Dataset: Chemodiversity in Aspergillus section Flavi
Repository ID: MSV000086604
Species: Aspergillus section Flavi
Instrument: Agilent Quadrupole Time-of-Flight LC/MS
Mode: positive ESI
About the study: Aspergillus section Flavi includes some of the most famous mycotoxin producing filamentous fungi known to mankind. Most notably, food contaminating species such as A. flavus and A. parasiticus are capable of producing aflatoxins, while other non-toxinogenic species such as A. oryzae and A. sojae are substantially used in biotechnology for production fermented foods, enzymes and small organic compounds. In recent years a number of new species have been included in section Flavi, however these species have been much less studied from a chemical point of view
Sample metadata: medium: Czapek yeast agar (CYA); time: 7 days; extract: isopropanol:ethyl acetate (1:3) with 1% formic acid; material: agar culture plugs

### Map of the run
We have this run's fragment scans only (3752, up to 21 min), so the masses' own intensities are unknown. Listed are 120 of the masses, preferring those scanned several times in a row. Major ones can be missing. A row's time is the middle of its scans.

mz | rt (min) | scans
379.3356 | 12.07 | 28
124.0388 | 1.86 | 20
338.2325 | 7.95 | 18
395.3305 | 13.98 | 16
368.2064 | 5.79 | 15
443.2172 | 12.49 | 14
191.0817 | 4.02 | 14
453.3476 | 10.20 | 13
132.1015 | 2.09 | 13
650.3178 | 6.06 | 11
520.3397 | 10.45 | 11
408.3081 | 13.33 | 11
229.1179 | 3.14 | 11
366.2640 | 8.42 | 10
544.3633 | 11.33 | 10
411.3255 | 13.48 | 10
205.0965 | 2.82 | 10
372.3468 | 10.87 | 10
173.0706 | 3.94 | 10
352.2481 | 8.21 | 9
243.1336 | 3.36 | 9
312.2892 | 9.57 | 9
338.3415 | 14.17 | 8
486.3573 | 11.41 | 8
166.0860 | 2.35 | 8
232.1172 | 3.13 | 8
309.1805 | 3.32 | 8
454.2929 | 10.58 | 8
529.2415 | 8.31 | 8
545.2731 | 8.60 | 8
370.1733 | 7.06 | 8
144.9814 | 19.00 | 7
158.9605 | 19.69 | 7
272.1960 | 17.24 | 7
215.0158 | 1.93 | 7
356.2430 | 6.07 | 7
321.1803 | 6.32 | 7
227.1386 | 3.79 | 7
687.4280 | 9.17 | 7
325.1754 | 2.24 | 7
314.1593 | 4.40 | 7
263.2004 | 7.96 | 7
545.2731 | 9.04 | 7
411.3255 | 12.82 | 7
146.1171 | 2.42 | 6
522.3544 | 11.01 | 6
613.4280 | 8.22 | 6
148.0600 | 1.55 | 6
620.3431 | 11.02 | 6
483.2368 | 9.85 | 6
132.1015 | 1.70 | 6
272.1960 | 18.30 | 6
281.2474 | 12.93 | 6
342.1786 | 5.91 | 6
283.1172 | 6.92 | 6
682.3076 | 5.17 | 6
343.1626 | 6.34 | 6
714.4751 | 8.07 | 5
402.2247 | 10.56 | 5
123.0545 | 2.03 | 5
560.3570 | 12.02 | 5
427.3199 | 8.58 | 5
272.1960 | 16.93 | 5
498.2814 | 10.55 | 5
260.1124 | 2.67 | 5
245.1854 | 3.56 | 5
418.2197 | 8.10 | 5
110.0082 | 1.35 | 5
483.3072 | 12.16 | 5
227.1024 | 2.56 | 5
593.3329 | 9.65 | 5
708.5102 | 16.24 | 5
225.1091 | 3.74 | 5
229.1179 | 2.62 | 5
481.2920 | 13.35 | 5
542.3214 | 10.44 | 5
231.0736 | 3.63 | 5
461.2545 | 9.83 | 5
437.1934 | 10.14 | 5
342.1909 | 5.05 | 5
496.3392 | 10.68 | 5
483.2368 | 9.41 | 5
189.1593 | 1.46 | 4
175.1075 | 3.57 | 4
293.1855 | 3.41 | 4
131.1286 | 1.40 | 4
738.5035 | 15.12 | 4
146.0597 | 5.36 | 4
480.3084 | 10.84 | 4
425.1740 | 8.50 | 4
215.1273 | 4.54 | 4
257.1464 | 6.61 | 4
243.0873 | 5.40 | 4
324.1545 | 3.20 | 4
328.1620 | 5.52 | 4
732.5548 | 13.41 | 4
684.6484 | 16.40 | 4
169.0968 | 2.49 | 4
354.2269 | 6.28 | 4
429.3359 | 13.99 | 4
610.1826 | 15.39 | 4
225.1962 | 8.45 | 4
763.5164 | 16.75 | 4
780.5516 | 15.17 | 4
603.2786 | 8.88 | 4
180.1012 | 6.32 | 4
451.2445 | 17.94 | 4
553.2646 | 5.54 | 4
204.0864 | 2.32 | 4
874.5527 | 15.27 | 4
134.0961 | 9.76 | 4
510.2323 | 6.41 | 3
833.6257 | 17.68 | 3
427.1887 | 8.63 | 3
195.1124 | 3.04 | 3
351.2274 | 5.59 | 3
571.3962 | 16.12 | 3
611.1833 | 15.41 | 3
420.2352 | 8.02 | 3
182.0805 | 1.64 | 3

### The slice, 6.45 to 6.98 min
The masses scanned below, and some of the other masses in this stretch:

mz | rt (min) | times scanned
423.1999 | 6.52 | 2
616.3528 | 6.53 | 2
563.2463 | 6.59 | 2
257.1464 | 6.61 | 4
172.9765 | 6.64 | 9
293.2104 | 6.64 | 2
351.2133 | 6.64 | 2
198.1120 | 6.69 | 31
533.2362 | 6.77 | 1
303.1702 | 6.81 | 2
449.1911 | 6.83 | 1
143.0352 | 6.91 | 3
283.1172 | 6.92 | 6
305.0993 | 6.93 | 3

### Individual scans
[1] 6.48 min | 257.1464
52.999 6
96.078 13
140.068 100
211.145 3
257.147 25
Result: The ion is C10H22N2NaO4+. This scan alone may not settle the call. (p = 0.96).
Annotated peaks: 257.147 C10H22N2NaO4+ (precursor); 140.068 C5H11NNaO2+; 96.078 C4H11NNa+; 52.999 CH2NaO+

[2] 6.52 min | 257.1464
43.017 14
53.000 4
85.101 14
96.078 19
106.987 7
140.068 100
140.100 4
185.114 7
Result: The ion is C10H22N2NaO4+. (p = 0.98).
Annotated peaks: 185.114 C8H18NaO3+ (C2H4N2O lost); 140.068 C5H11NNaO2+; 96.078 C4H11NNa+; 85.101 C6H13+; 43.017 C2H3O+

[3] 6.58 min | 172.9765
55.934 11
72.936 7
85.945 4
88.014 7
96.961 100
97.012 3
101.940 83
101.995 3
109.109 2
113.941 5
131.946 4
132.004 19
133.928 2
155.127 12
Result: Likely inorganic or metal-containing ion. (p = 0.80)

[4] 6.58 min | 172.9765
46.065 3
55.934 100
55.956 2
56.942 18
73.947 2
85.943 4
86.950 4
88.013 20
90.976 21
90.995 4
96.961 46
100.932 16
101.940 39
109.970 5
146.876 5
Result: Likely inorganic or metal-containing ion. (p = 0.80)

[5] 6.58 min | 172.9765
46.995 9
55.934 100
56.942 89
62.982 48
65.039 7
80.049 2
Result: Likely inorganic or metal-containing ion. (p = 0.80)

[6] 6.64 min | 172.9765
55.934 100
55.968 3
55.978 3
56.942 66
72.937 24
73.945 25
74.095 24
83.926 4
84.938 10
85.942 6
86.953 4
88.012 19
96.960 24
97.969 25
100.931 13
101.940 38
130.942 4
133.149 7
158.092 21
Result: Likely inorganic or metal-containing ion. (p = 0.80)

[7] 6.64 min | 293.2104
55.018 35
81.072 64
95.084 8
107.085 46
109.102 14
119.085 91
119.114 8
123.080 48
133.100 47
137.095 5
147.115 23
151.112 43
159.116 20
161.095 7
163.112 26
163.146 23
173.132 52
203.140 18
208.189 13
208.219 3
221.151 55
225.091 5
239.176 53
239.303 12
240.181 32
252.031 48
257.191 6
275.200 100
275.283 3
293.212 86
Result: The ion is C18H29O3+. (p = 0.99).
Annotated peaks: 293.212 C18H29O3+ (precursor); 275.200 C18H27O2+ (H2O lost); 257.191 C18H25O+ (2 H2O lost); 173.132 C13H17+; 163.112 C11H15O+; 161.095 C11H13O+; 159.116 C12H15+; 151.112 C10H15O+; 137.095 C9H13O+; 133.100 C10H13+; 123.080 C8H11O+; 119.085 C9H11+; 109.102 C8H13+; 107.085 C8H11+; 95.084 C7H11+; 55.018 C3H3O+

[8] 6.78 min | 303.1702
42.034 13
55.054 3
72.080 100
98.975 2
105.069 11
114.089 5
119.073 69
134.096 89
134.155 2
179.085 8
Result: The ion is C17H23N2O3+. (p = 0.94).
Annotated peaks: 179.085 C14H11+; 134.096 C9H12N+; 119.073 C8H9N+•; 72.080 C4H10N+; 42.034 C2H4N+

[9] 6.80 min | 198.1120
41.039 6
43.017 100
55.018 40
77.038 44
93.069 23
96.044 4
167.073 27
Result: The ion is C10H16NO3+. (p = 0.99).
Annotated peaks: 96.044 C5H6NO+; 93.069 C7H9+; 77.038 C6H5+; 55.018 C3H3O+; 43.017 C2H3O+; 41.039 C3H5+

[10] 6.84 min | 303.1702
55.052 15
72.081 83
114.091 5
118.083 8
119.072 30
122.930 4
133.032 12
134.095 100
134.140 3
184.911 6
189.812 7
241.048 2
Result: The ion is C17H23N2O3+. (p = 0.94).
Annotated peaks: 134.095 C9H12N+; 119.072 C8H9N+•; 114.091 C6H12NO+; 72.081 C4H10N+

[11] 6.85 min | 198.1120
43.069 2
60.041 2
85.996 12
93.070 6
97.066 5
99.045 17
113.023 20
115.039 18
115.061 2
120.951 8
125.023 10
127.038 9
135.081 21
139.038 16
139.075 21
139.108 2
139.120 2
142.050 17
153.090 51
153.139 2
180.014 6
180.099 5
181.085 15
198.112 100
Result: The ion is C10H16NO3+. (p = 0.98).
Annotated peaks: 198.112 C10H16NO3+ (precursor); 181.085 C10H13O3+ (NH3 lost); 153.090 C9H13O2+ (CH3NO lost); 142.050 C6H8NO3+ (C4H8 lost); 139.075 C8H11O2+ (C2H5NO lost); 127.038 C6H7O3+ (C4H9N lost); 125.023 C6H5O3+ (C4H11N lost); 115.039 C5H7O3+ (C5H9N lost); 113.023 C5H5O3+ (C5H11N lost); 99.045 C5H7O2+ (C5H9NO lost); 93.070 C7H9+

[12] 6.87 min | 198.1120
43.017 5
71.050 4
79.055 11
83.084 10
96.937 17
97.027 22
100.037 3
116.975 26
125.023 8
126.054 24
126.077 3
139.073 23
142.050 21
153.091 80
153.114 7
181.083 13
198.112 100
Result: The ion is C10H16NO3+. (p = 0.91).
Annotated peaks: 198.112 C10H16NO3+ (precursor); 153.091 C9H13O2+ (CH3NO lost); 142.050 C6H8NO3+ (C4H8 lost); 126.054 C6H8NO2+ (C4H8O lost); 125.023 C6H5O3+ (C4H11N lost); 79.055 C6H7+; 71.050 C4H7O+; 43.017 C2H3O+
Structure candidates, most likely first: 0.10 4,5-dimethoxy-2-methylbenzaldehyde, COc1cc(C)c(C=O)cc1OC as [M+NH4]+; 0.07 3,5-dimethoxy-1-methylcyclohexa-2,5-diene-1-carboxamide, COC1=CC(C)(C(N)=O)C=C(OC)C1 as [M+H]+; 0.05 2-(1-amino-2-methylpropan-2-yl)benzene-1,3,5-triol, CC(C)(CN)c1c(O)cc(O)cc1O as [M+H]+; 0.05 amino-(2,4-dimethoxy-6-methylphenyl)methanol, COc1cc(C)c(C(N)O)c(OC)c1 as [M+H]+; 0.73 none of these

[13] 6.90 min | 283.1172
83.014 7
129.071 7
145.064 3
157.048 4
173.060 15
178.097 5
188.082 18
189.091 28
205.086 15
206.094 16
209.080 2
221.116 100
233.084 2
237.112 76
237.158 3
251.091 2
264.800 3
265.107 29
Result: Likely formula C14H18O6 ([M+H]+, ion C14H19O6+). (p = 0.77).
Annotated peaks: 265.107 C14H17O5+ (H2O lost); 237.112 C13H17O4+ (CH2O2 lost); 221.116 C13H17O3+ (CH2O3 lost); 206.094 C12H14O3+•; 205.086 C12H13O3+ (C2H6O3 lost); 189.091 C12H13O2+ (C2H6O4 lost); 188.082 C12H12O2+•; 173.060 C11H9O2+
Structure candidates for C14H18O6 [M+H]+, most likely first: 0.07 COC1=C(OC)C(=O)C(C(C)(C)CC(=O)O)=C(C)C1=O; 0.04 COc1cc(C2OC(=O)C(C)(O)C2C)cc(OC)c1O (in silico); 0.89 none of these

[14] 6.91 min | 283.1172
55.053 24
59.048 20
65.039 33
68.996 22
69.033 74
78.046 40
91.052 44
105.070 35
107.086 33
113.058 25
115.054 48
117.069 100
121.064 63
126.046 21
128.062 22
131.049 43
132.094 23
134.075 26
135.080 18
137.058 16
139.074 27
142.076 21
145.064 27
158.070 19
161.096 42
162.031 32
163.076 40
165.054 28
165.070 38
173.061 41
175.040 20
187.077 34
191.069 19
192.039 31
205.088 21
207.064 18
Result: Likely formula C14H18O6 ([M+H]+, ion C14H19O6+). (p = 0.76).
Annotated peaks: 207.064 C11H11O4+ (C3H8O2 lost); 191.069 C11H11O3+ (C3H8O3 lost); 165.054 C9H9O3+; 163.076 C10H11O2+; 162.031 C9H6O3+•; 161.096 C11H13O+; 145.064 C10H9O+; 139.074 C8H11O2+; 135.080 C9H11O+; 132.094 C10H12+•; 131.049 C9H7O+; 128.062 C10H8+•; 126.046 C10H6+•; 121.064 C8H9O+; 117.069 C9H9+; 115.054 C9H7+; 107.086 C8H11+; 105.070 C8H9+; 78.046 C6H6+•; 69.033 C4H5O+; 68.996 C3HO2+; 65.039 C5H5+

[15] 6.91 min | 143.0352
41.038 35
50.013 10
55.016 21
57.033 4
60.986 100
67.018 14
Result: Fragments with one fitting formula: 67.018 C4H3O+, 41.038 C3H5+.

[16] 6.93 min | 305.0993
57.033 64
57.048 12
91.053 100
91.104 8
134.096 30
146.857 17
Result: Appears at about the same time as scan 13, and the two masses fit one molecule, C14H18O6, as [M+H]+ there and [M+Na]+ here. That would make the ion C14H18NaO6+.

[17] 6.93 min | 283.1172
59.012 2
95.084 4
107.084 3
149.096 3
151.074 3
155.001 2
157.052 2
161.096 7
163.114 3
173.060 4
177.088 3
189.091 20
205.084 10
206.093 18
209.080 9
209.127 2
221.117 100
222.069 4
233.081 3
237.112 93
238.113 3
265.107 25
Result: Likely formula C14H18O6 ([M+H]+, ion C14H19O6+). (p = 0.77).
Annotated peaks: 265.107 C14H17O5+ (H2O lost); 237.112 C13H17O4+ (CH2O2 lost); 221.117 C13H17O3+ (CH2O3 lost); 209.080 C11H13O4+ (C3H6O2 lost); 206.093 C12H14O3+•; 205.084 C12H13O3+ (C2H6O3 lost); 189.091 C12H13O2+ (C2H6O4 lost); 161.096 C11H13O+
Structure candidates for C14H18O6 [M+H]+, most likely first: 0.07 COC1=C(OC)C(=O)C(C(C)(C)CC(=O)O)=C(C)C1=O; 0.04 COc1cc(C2OC(=O)C(C)(O)C2C)cc(OC)c1O (in silico); 0.89 none of these

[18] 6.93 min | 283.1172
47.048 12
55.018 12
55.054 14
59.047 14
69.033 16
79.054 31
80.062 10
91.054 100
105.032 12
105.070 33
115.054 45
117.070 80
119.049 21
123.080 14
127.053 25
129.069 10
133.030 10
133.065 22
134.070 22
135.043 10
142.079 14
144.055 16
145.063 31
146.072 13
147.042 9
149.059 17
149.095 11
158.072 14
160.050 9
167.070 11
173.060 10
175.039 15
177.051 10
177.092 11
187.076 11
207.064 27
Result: Likely formula C14H18O6 ([M+H]+, ion C14H19O6+). (p = 0.79).
Annotated peaks: 207.064 C11H11O4+ (C3H8O2 lost); 173.060 C11H9O2+; 167.070 C9H11O3+; 158.072 C11H10O+•; 149.095 C10H13O+; 149.059 C9H9O2+; 146.072 C10H10O+•; 135.043 C8H7O2+; 133.065 C9H9O+; 129.069 C10H9+; 123.080 C8H11O+; 119.049 C8H7O+; 117.070 C9H9+; 115.054 C9H7+; 105.070 C8H9+; 105.032 C7H5O+; 91.054 C7H7+; 79.054 C6H7+; 69.033 C4H5O+; 55.054 C4H7+; 55.018 C3H3O+; 47.048 C2H7O+

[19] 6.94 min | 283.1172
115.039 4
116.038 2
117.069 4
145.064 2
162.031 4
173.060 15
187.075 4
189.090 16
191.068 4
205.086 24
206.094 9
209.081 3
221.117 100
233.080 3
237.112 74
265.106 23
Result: Likely formula C14H18O6 ([M+H]+, ion C14H19O6+). (p = 0.77).
Annotated peaks: 265.106 C14H17O5+ (H2O lost); 237.112 C13H17O4+ (CH2O2 lost); 221.117 C13H17O3+ (CH2O3 lost); 205.086 C12H13O3+ (C2H6O3 lost); 189.090 C12H13O2+ (C2H6O4 lost); 173.060 C11H9O2+; 115.039 C5H7O3+
Structure candidates for C14H18O6 [M+H]+, most likely first: 0.07 COC1=C(OC)C(=O)C(C(C)(C)CC(=O)O)=C(C)C1=O; 0.04 COc1cc(C2OC(=O)C(C)(O)C2C)cc(OC)c1O (in silico); 0.89 none of these

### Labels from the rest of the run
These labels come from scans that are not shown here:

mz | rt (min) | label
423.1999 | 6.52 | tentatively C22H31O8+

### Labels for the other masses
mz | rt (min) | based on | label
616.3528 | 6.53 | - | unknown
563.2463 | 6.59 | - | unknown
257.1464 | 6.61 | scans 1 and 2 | probably C10H22N2NaO4+
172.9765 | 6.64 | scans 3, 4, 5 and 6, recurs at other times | probably an inorganic or metal-containing ion (perhaps background, or a peak's tail)
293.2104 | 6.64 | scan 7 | C18H29O3+
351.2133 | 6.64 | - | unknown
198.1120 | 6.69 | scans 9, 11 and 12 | C10H16NO3+
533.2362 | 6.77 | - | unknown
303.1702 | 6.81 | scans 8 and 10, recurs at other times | C17H23N2O3+ (perhaps background, or a peak's tail)
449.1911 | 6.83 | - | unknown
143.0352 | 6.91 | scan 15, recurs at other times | unknown (perhaps background, or a peak's tail)
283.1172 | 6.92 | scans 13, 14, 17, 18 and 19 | probably C14H18O6 [M+H]+
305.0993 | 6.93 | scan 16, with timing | probably [M+Na]+ of the molecule that gives 283.1172 (C14H18O6)

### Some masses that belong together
- At 6.92 min, 2 masses probably come from one molecule, C14H18O6: 283.1172 [M+H]+ and 305.0993 [M+Na]+.